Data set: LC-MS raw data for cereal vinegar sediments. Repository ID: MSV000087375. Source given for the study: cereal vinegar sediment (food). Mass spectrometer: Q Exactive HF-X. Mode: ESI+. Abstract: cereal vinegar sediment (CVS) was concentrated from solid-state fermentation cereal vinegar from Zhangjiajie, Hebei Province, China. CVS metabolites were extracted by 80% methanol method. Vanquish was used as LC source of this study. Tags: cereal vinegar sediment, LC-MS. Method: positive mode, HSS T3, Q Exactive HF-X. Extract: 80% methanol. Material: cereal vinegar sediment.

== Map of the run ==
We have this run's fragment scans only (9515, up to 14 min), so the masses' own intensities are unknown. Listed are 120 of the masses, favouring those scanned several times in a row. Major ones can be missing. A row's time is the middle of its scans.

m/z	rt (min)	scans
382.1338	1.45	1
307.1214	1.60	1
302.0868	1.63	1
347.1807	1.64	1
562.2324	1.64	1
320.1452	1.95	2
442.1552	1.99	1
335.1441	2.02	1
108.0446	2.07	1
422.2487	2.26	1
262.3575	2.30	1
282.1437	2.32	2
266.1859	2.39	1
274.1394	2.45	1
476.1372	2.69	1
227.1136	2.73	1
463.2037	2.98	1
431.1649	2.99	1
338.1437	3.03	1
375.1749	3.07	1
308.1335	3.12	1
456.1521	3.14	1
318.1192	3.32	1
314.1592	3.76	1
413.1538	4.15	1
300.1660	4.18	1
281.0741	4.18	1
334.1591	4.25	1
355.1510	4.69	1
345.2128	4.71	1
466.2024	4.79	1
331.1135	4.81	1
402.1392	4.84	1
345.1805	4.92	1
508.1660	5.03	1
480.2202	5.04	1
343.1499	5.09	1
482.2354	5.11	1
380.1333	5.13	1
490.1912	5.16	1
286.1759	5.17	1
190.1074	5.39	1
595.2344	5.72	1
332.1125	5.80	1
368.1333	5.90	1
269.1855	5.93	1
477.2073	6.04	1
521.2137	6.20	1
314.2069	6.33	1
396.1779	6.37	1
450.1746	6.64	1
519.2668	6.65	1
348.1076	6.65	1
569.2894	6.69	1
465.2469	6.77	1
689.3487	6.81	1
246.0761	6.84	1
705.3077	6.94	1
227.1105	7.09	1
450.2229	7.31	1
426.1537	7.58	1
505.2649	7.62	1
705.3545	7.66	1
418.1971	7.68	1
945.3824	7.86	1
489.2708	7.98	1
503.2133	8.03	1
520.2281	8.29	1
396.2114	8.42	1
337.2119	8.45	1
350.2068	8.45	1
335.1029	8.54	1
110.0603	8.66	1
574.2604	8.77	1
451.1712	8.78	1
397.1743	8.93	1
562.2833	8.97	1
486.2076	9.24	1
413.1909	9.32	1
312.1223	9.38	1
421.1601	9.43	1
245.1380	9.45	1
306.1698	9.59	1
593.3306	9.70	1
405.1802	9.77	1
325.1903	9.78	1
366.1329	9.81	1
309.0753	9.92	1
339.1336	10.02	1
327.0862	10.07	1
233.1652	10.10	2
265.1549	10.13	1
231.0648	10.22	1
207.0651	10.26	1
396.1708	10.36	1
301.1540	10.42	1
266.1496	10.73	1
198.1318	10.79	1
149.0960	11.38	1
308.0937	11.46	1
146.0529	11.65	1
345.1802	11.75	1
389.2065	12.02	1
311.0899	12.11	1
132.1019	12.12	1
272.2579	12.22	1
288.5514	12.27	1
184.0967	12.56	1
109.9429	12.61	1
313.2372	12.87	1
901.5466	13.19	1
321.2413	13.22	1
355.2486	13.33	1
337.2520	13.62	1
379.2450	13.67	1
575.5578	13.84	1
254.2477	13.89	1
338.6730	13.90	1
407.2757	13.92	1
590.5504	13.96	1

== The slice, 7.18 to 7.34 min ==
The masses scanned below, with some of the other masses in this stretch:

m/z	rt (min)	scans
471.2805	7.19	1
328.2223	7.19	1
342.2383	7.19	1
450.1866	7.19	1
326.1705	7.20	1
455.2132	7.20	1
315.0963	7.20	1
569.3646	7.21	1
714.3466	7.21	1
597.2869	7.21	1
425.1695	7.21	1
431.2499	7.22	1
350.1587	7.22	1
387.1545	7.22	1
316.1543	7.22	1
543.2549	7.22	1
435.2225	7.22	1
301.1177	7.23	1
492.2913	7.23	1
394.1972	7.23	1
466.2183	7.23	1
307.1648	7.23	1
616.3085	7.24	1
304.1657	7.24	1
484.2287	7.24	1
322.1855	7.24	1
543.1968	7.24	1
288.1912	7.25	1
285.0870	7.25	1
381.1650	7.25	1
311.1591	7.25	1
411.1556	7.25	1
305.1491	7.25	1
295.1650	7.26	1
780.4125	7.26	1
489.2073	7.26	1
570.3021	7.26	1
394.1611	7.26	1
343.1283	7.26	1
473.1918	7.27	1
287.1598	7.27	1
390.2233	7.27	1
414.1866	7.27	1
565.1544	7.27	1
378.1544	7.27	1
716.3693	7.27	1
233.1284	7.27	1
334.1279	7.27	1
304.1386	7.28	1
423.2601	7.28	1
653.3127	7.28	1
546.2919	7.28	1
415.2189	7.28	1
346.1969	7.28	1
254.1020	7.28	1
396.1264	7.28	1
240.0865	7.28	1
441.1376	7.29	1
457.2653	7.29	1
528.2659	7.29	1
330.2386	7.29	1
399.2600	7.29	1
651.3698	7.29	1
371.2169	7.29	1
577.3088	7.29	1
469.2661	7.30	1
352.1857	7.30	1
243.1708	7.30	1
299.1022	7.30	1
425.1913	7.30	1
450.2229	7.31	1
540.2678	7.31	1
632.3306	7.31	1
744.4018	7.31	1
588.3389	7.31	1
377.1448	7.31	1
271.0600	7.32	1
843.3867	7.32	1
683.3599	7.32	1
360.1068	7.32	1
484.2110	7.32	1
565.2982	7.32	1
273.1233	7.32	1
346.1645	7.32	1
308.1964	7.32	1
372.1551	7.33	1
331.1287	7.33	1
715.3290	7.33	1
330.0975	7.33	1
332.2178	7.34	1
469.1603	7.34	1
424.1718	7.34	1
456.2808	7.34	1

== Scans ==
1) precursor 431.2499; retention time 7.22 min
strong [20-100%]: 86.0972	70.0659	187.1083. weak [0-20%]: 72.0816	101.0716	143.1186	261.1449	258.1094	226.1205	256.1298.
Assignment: Tentative composition C19H35N4O7+. This scan alone may not settle the call.
Assigned peaks:
m/z 70.0659 C4H8N+
m/z 72.0816 C4H10N+
m/z 86.0972 C5H12N+
m/z 101.0716 C4H9N2O+
m/z 143.1186 C7H15N2O+
m/z 187.1083 C8H15N2O3+
m/z 226.1205 C10H16N3O3+
m/z 256.1298 C11H18N3O4+
m/z 258.1094 C10H16N3O5+
m/z 261.1449 C11H21N2O5+

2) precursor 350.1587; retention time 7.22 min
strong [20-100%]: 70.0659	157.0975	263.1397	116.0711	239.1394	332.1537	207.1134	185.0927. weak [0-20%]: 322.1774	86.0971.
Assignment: By mass alone: 157.0975 C7H13N2O2+, 116.0711 C5H10NO2+, 86.0971 C5H12N+, 70.0659 C4H8N+. No formula scored well. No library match.

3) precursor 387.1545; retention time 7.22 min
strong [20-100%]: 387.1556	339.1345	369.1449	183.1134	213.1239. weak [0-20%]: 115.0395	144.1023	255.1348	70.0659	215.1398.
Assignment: Best formula C20H22N2O6 as [M+H]+; not identified further.
Assigned peaks:
m/z 70.0659 C4H8N+
m/z 115.0395 C5H7O3+
m/z 144.1023 C7H14NO2+
m/z 183.1134 C9H15N2O2+
m/z 213.1239 C10H17N2O3+
m/z 255.1348 C12H19N2O4+
m/z 339.1345 C19H19N2O4+ loss of CH4O2
m/z 369.1449 C20H21N2O5+ loss of H2O
m/z 387.1556 C20H23N2O6+ precursor

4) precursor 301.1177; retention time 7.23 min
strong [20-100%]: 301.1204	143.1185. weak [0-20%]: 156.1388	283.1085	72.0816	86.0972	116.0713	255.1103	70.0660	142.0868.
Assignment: Tentative composition C16H17N2O4+.

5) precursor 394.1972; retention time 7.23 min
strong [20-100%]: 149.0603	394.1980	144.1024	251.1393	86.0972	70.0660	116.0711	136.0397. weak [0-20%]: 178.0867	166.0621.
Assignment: Likely formula C19H27N3O6 ([M+H]+, ion C19H28N3O6+).
Assigned peaks:
m/z 70.0660 C4H8N+
m/z 86.0972 C5H12N+
m/z 116.0711 C5H10NO2+
m/z 136.0397 C7H6NO2+
m/z 144.1024 C7H14NO2+
m/z 149.0603 C9H9O2+
m/z 166.0621 C7H8N3O2+
m/z 178.0867 C10H12NO2+
m/z 251.1393 C13H19N2O3+
m/z 394.1980 C19H28N3O6+ precursor

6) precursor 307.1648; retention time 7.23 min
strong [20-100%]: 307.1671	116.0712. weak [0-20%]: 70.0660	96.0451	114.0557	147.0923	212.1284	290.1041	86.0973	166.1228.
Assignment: Ion formula C16H23N2O4+; adduct and structure open. Class: Carboxylic acids and derivatives.
Assigned peaks:
m/z 70.0660 C4H8N+
m/z 86.0973 C5H12N+
m/z 96.0451 C5H6NO+
m/z 114.0557 C5H8NO2+
m/z 116.0712 C5H10NO2+
m/z 147.0923 C9H11N2+
m/z 166.1228 C10H16NO+
m/z 212.1284 C11H18NO3+ loss of C5H5NO
m/z 307.1671 C16H23N2O4+ precursor

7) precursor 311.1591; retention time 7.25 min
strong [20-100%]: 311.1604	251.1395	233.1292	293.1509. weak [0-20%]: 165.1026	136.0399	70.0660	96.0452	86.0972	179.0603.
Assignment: Tentative composition C15H23N2O5+. This scan alone may not settle the call.
Assigned peaks:
m/z 70.0660 C4H8N+
m/z 86.0972 C5H12N+
m/z 96.0452 C5H6NO+
m/z 136.0399 C7H6NO2+
m/z 165.1026 C9H13N2O+
m/z 179.0603 C12H7N2+
m/z 233.1292 C13H17N2O2+ loss of C2H6O3
m/z 251.1395 C13H19N2O3+ loss of C2H4O2
m/z 293.1509 C15H21N2O4+ loss of H2O
m/z 311.1604 C15H23N2O5+ precursor

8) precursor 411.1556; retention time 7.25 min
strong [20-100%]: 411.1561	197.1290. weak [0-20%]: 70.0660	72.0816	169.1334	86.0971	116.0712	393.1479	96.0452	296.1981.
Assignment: Losses from the precursor: H2O to 393.1479. By mass alone: 116.0712 C5H10NO2+, 96.0452 C5H6NO+, 86.0971 C5H12N+, 72.0816 C4H10N+, 70.0660 C4H8N+. No formula scored well. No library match.

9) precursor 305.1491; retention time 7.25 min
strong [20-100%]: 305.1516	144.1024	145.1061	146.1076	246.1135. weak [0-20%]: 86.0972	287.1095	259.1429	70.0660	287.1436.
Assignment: Likely formula C16H20N2O4 ([M+H]+, ion C16H21N2O4+).
Possible structures for C16H20N2O4 [M+H]+ (probability):
COCC(=O)N(C)CCCN=c1cc(O)oc2ccccc12, p=0.29
COCC(=O)N(C)CCCNc1cc(=O)oc2ccccc12, p=0.28
not listed, p=0.43
Assigned peaks:
m/z 70.0660 C4H8N+
m/z 86.0972 C5H12N+
m/z 144.1024 C7H14NO2+
m/z 246.1135 C14H16NO3+ loss of C2H5NO
m/z 305.1516 C16H21N2O4+ precursor

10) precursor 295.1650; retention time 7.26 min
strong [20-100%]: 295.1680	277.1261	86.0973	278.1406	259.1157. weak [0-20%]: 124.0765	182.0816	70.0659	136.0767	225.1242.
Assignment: Tentative composition C15H23N2O4+.
Assigned peaks:
m/z 70.0659 C4H8N+
m/z 86.0973 C5H12N+
m/z 124.0765 C7H10NO+
m/z 136.0767 C8H10NO+
m/z 182.0816 C9H12NO3+
m/z 225.1242 C11H17N2O3+ loss of C4H6O
m/z 278.1406 C15H20NO4+ loss of NH3
m/z 295.1680 C15H23N2O4+ precursor

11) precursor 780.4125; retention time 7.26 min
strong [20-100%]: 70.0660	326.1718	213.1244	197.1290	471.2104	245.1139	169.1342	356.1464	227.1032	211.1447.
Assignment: Likely formula C36H57N7O12 ([M+H]+, ion C36H58N7O12+). Class: Polypeptides.
Assigned peaks:
m/z 70.0660 C4H8N+
m/z 169.1342 C9H17N2O+
m/z 197.1290 C10H17N2O2+
m/z 211.1447 C11H19N2O2+
m/z 213.1244 C10H17N2O3+
m/z 227.1032 C10H15N2O4+
m/z 245.1139 C10H17N2O5+
m/z 326.1718 C15H24N3O5+
m/z 356.1464 C15H22N3O7+
m/z 471.2104 C20H31N4O9+

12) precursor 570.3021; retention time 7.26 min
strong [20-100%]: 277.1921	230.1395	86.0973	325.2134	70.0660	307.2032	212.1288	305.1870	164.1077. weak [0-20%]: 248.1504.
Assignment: By mass alone: 164.1077 C10H14NO+, 86.0973 C5H12N+, 70.0660 C4H8N+. No formula scored well. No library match.

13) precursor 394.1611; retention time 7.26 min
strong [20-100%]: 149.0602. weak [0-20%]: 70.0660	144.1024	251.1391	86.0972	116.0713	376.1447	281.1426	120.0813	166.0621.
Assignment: By mass alone: 144.1024 C7H14NO2+, 120.0813 C8H10N+, 116.0713 C5H10NO2+, 86.0972 C5H12N+, 70.0660 C4H8N+. Ranked ion formulas (unconfirmed): C18H24N3O7+, score 0.16. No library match.

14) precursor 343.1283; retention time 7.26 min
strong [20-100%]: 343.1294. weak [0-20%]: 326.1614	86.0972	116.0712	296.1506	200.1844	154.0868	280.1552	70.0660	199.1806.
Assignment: By mass alone: 154.0868 C8H12NO2+, 116.0712 C5H10NO2+, 86.0972 C5H12N+, 70.0660 C4H8N+. No formula scored well. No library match.

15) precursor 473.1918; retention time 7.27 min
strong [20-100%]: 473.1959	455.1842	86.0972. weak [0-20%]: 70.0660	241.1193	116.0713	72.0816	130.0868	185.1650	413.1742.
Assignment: Level 4: C24H29N2O8+.
Assigned peaks:
m/z 70.0660 C4H8N+
m/z 72.0816 C4H10N+
m/z 86.0972 C5H12N+
m/z 116.0713 C5H10NO2+
m/z 130.0868 C6H12NO2+
m/z 185.1650 C10H21N2O+
m/z 241.1193 C11H17N2O4+
m/z 455.1842 C24H27N2O7+ loss of H2O
m/z 473.1959 C24H29N2O8+ precursor

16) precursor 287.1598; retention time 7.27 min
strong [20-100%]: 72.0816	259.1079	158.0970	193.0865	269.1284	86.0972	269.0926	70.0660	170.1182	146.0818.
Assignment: Tentative composition C13H23N2O5+.
Assigned peaks:
m/z 70.0660 C4H8N+
m/z 72.0816 C4H10N+
m/z 86.0972 C5H12N+
m/z 146.0818 C6H12NO3+
m/z 158.0970 C11H12N+
m/z 170.1182 C9H16NO2+
m/z 193.0865 C11H13O3+

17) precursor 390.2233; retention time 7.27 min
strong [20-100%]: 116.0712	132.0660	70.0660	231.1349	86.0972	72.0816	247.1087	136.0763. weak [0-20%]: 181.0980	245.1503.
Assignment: By mass alone: 136.0763 C8H10NO+, 132.0660 C5H10NO3+, 116.0712 C5H10NO2+, 86.0972 C5H12N+, 72.0816 C4H10N+, 70.0660 C4H8N+. Ranked ion formulas (unconfirmed): C17H32N3O7+, score 0.39. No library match.

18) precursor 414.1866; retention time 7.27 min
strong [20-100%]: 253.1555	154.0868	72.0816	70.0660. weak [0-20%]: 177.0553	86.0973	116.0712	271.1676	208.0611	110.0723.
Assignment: By mass alone: 154.0868 C8H12NO2+, 116.0712 C5H10NO2+, 86.0973 C5H12N+, 72.0816 C4H10N+, 70.0660 C4H8N+. Ranked ion formulas (unconfirmed): C18H28N3O8+, score 0.42. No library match.

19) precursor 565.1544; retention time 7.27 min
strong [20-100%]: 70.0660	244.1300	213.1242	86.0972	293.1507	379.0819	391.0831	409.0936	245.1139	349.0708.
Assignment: By mass alone: 86.0972 C5H12N+, 70.0660 C4H8N+. No formula scored well. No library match.

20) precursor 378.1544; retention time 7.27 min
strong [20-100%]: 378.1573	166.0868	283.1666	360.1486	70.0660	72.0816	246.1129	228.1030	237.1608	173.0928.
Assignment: Losses from the precursor: C5H8O4 to 246.1129. By mass alone: 173.0928 C7H13N2O3+, 72.0816 C4H10N+, 70.0660 C4H8N+. No formula scored well. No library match.

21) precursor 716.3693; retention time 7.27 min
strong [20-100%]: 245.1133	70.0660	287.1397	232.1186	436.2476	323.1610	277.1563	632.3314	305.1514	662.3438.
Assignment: By mass alone: 70.0660 C4H8N+. No formula scored well. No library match.

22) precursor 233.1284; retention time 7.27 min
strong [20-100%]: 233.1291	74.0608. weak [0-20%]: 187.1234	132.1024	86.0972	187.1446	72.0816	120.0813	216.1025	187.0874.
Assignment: Ion formula C13H17N2O2+; adduct and structure open. May be an in-source fragment.
Assigned peaks:
m/z 72.0816 C4H10N+
m/z 74.0608 C3H8NO+
m/z 86.0972 C5H12N+
m/z 120.0813 C8H10N+
m/z 187.0874 C11H11N2O+ loss of C2H6O
m/z 187.1234 C12H15N2+ loss of CH2O2
m/z 216.1025 C13H14NO2+ loss of NH3
m/z 233.1291 C13H17N2O2+ precursor

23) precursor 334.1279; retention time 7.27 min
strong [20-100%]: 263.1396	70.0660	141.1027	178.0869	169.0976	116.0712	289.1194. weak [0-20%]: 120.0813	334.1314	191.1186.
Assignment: Tentative composition C17H20NO6+. Another ion of the same compound would help confirm this.

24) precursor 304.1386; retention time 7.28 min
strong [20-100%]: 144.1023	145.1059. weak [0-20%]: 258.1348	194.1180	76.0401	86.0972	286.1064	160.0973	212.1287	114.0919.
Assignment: Tentative composition C13H22NO7+.
Assigned peaks:
m/z 76.0401 C2H6NO2+
m/z 86.0972 C5H12N+
m/z 114.0919 C6H12NO+
m/z 144.1023 C7H14NO2+
m/z 160.0973 C7H14NO3+
m/z 194.1180 C11H16NO2+
m/z 212.1287 C11H18NO3+ loss of C2H4O4
m/z 258.1348 C12H20NO5+ loss of CH2O2

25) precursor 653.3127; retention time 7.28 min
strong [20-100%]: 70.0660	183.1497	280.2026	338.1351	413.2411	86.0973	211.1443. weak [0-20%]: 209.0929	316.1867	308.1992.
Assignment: By mass alone: 86.0973 C5H12N+, 70.0660 C4H8N+. No formula scored well. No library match.

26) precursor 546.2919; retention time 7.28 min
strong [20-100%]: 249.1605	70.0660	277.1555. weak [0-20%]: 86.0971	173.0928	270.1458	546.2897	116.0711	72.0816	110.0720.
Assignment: By mass alone: 173.0928 C7H13N2O3+, 116.0711 C5H10NO2+, 110.0720 C5H8N3+, 86.0971 C5H12N+, 72.0816 C4H10N+, 70.0660 C4H8N+. Ranked ion formulas (unconfirmed): C27H40N5O7+, score 0.12. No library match.

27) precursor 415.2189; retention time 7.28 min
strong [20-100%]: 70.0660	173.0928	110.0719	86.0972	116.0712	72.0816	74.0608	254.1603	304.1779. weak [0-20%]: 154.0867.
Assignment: By mass alone: 173.0928 C7H13N2O3+, 154.0867 C8H12NO2+, 116.0712 C5H10NO2+, 110.0719 C5H8N3+, 86.0972 C5H12N+, 74.0608 C3H8NO+, 72.0816 C4H10N+, 70.0660 C4H8N+. No formula scored well. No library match.

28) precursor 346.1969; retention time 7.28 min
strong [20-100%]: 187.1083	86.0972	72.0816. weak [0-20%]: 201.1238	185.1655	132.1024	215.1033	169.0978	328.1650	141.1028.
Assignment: Tentatively Asp-Val-Leu, CC(C)CC(NC(=O)C(NC(=O)C(N)CC(=O)O)C(C)C)C(=O)O or a related isomer (C15H27N3O6, [M+H]+). Class: Polypeptides.
Possible structures for C15H27N3O6 [M+H]+ (probability):
Asp-Val-Leu, CC(C)CC(NC(=O)C(NC(=O)C(N)CC(=O)O)C(C)C)C(=O)O, p=0.29
Asp-Val-Ile, CCC(C)C(NC(=O)C(NC(=O)C(N)CC(=O)O)C(C)C)C(=O)O, p=0.12
not listed, p=0.59
Assigned peaks:
m/z 72.0816 C4H10N+
m/z 86.0972 C5H12N+
m/z 132.1024 C6H14NO2+
m/z 141.1028 C7H13N2O+
m/z 169.0978 C8H13N2O2+
m/z 185.1655 C10H21N2O+
m/z 187.1083 C8H15N2O3+
m/z 201.1238 C9H17N2O3+
m/z 215.1033 C9H15N2O4+

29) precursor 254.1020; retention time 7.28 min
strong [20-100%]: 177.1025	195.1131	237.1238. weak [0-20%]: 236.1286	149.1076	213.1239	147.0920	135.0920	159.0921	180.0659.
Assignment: Tentative composition C12H16NO5+. This scan alone may not settle the call. Some main peaks are unassigned, so the spectrum may be mixed.

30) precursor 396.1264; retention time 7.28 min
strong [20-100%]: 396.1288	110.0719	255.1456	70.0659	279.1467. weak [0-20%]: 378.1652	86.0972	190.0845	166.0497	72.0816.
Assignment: By mass alone: 110.0719 C5H8N3+, 86.0972 C5H12N+, 72.0816 C4H10N+, 70.0659 C4H8N+. No formula scored well. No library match.

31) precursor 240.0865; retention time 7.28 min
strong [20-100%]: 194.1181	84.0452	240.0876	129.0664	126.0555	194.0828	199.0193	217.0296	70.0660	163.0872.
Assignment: Likely formula C11H13NO5 ([M+H]+, ion C11H14NO5+).
Assigned peaks:
m/z 70.0660 C4H8N+
m/z 84.0452 C4H6NO+
m/z 126.0555 C6H8NO2+
m/z 194.0828 C10H12NO3+ loss of CH2O2
m/z 240.0876 C11H14NO5+ precursor

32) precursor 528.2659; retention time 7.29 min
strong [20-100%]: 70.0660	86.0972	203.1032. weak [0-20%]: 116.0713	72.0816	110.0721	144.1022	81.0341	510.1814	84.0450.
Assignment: By mass alone: 144.1022 C7H14NO2+, 116.0713 C5H10NO2+, 110.0721 C5H8N3+, 86.0972 C5H12N+, 84.0450 C4H6NO+, 81.0341 C5H5O+, 72.0816 C4H10N+, 70.0660 C4H8N+. Ranked ion formulas (unconfirmed): C23H38N5O9+, score 0.13. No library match.

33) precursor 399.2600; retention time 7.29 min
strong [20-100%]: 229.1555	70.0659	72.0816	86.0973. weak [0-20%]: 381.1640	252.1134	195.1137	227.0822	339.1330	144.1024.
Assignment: Likely formula C19H34N4O5 ([M+H]+, ion C19H35N4O5+).
Possible structures for C19H34N4O5 [M+H]+ (probability):
CCC(C)C(NC(=O)C1CCCN1C(=O)C(NC(=O)C(C)N)C(C)C)C(=O)O, p=0.19
CCC(C)C(NC(=O)C1CCCN1C(=O)C(C)NC(=O)C(N)C(C)C)C(=O)O (in silico), p=0.05
not listed, p=0.76
Assigned peaks:
m/z 70.0659 C4H8N+
m/z 72.0816 C4H10N+
m/z 86.0973 C5H12N+
m/z 144.1024 C7H14NO2+
m/z 195.1137 C10H15N2O2+
m/z 229.1555 C11H21N2O3+

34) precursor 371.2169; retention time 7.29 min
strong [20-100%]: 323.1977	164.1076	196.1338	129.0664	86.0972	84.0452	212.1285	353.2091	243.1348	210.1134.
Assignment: Ion formula C18H31N2O6+; adduct and structure open.
Assigned peaks:
m/z 84.0452 C4H6NO+
m/z 86.0972 C5H12N+
m/z 129.0664 C5H9N2O2+
m/z 164.1076 C10H14NO+
m/z 196.1338 C11H18NO2+
m/z 210.1134 C11H16NO3+
m/z 212.1285 C11H18NO3+
m/z 243.1348 C11H19N2O4+
m/z 323.1977 C17H27N2O4+ loss of CH4O2
m/z 353.2091 C18H29N2O5+ loss of H2O

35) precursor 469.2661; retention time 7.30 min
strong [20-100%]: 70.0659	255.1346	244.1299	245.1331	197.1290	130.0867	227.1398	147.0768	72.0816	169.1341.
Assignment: By mass alone: 169.1341 C9H17N2O+, 147.0768 C5H11N2O3+, 130.0867 C6H12NO2+, 72.0816 C4H10N+, 70.0659 C4H8N+. Ranked ion formulas (unconfirmed): C22H37N4O7+, score 0.09. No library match.

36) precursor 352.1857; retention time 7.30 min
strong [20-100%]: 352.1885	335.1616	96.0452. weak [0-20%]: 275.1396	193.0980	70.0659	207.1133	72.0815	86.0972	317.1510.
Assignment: Tentative composition C17H26N3O5+.
Assigned peaks:
m/z 70.0659 C4H8N+
m/z 72.0815 C4H10N+
m/z 86.0972 C5H12N+
m/z 96.0452 C5H6NO+
m/z 193.0980 C10H13N2O2+
m/z 207.1133 C11H15N2O2+
m/z 275.1396 C15H19N2O3+ loss of C2H7NO2
m/z 317.1510 C17H21N2O4+ loss of H2O + NH3
m/z 335.1616 C17H23N2O5+ loss of NH3
m/z 352.1885 C17H26N3O5+ precursor

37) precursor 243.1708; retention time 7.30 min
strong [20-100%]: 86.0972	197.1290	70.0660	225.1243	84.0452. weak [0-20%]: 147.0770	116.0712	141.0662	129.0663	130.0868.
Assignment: Ion formula C12H23N2O3+; adduct and structure open.
Assigned peaks:
m/z 70.0660 C4H8N+
m/z 84.0452 C4H6NO+
m/z 86.0972 C5H12N+
m/z 116.0712 C5H10NO2+
m/z 129.0663 C5H9N2O2+
m/z 130.0868 C6H12NO2+
m/z 141.0662 C6H9N2O2+
m/z 147.0770 C5H11N2O3+ loss of C7H12
m/z 197.1290 C10H17N2O2+ loss of C2H6O

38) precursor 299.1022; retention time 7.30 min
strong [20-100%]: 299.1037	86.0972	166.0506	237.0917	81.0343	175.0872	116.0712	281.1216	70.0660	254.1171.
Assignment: Level 4: C16H14N2O4 | [M+H]+.
Assigned peaks:
m/z 70.0660 C4H8N+
m/z 81.0343 C5H5O+
m/z 166.0506 C8H8NO3+
m/z 175.0872 C10H11N2O+
m/z 299.1037 C16H15N2O4+ precursor

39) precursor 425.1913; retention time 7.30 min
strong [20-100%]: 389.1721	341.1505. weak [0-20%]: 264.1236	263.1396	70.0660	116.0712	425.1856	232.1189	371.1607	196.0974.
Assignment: Likely formula C20H28N2O8 ([M+H]+, ion C20H29N2O8+). Class: Carboxylic acids and derivatives.
Possible structures for C20H28N2O8 [M+H]+ (probability):
O=C(O)C(Cc1ccccc1)NC(=O)C1CCCN1CC(=O)C(O)C(O)C(O)CO (in silico), p=0.10
O=C(O)C(Cc1ccccc1)NC(=O)C1CCCN1CC1(O)OC(CO)C(O)C1O (in silico), p=0.09
not listed, p=0.81
Assigned peaks:
m/z 70.0660 C4H8N+
m/z 116.0712 C5H10NO2+
m/z 196.0974 C10H14NO3+
m/z 232.1189 C10H18NO5+
m/z 263.1396 C14H19N2O3+
m/z 264.1236 C14H18NO4+
m/z 341.1505 C19H21N2O4+
m/z 371.1607 C20H23N2O5+ loss of 3 H2O
m/z 389.1721 C20H25N2O6+ loss of 2 H2O

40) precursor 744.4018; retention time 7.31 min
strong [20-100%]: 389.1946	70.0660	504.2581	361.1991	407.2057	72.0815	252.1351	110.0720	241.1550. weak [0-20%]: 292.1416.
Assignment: By mass alone: 110.0720 C5H8N3+, 72.0815 C4H10N+, 70.0660 C4H8N+. No formula scored well. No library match.

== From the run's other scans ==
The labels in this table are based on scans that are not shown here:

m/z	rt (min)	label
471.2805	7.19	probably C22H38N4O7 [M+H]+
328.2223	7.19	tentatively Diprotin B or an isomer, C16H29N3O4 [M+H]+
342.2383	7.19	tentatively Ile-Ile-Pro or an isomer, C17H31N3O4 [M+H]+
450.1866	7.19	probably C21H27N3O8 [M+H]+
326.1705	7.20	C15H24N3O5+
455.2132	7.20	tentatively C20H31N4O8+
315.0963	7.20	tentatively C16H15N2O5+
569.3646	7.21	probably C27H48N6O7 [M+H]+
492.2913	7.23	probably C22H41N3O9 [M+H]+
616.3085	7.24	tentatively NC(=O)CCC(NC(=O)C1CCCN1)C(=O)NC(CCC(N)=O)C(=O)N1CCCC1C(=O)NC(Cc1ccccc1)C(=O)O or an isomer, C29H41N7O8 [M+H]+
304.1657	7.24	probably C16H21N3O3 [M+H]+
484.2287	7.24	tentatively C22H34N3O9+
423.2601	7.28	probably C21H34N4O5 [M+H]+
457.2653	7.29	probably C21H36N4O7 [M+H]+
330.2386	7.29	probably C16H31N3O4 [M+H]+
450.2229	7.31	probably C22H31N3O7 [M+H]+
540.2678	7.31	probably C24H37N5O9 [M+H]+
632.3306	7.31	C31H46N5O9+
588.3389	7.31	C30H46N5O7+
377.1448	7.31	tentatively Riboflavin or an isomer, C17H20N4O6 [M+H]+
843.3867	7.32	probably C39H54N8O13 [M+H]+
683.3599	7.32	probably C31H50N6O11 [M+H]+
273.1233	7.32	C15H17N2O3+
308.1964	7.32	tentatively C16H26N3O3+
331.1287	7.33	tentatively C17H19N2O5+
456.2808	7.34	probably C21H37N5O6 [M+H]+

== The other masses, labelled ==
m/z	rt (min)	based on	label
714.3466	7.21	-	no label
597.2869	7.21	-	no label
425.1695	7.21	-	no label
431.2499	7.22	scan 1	tentatively C19H35N4O7+
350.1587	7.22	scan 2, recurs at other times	no label (perhaps background, or a peak's tail)
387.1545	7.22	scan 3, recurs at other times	probably C20H22N2O6 [M+H]+ (perhaps background, or a peak's tail)
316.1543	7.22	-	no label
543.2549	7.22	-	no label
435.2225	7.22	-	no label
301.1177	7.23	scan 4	tentatively C16H17N2O4+
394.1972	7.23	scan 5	probably C19H27N3O6 [M+H]+
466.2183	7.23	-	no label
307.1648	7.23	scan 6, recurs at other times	C16H23N2O4+ (perhaps background, or a peak's tail)
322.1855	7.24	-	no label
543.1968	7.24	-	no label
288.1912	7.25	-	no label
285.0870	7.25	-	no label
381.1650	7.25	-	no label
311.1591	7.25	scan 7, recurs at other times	tentatively C15H23N2O5+ (perhaps background, or a peak's tail)
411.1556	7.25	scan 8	no label
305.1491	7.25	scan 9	probably C16H20N2O4 [M+H]+
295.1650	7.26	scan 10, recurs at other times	tentatively C15H23N2O4+ (perhaps background, or a peak's tail)
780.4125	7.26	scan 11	probably C36H57N7O12 [M+H]+
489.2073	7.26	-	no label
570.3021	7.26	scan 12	no label
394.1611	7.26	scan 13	no label
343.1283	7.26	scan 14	no label
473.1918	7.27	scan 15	C24H29N2O8+
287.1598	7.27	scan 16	tentatively C13H23N2O5+
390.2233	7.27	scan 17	no label
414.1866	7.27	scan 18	no label
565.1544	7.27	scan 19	no label
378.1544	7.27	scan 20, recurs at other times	no label (perhaps background, or a peak's tail)
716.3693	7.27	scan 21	no label
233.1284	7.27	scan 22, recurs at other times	C13H17N2O2+ (perhaps background, or a peak's tail)
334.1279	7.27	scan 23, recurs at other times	tentatively C17H20NO6+ (perhaps background, or a peak's tail)
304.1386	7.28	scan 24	tentatively C13H22NO7+
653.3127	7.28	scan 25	no label
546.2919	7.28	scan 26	no label
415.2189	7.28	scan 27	no label
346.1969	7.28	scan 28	tentatively Asp-Val-Leu or an isomer, C15H27N3O6 [M+H]+
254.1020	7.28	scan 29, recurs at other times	tentatively C12H16NO5+ (the spectrum may be mixed) (perhaps background, or a peak's tail)
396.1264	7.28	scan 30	no label
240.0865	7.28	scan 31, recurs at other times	probably C11H13NO5 [M+H]+ (perhaps background, or a peak's tail)
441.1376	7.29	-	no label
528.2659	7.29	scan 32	no label
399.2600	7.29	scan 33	probably C19H34N4O5 [M+H]+
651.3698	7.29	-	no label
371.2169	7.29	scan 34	C18H31N2O6+
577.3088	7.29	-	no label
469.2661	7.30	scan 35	no label
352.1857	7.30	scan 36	tentatively C17H26N3O5+
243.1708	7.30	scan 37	C12H23N2O3+
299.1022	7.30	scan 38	probably C16H14N2O4 [M+H]+
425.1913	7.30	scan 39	probably C20H28N2O8 [M+H]+
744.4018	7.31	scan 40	no label
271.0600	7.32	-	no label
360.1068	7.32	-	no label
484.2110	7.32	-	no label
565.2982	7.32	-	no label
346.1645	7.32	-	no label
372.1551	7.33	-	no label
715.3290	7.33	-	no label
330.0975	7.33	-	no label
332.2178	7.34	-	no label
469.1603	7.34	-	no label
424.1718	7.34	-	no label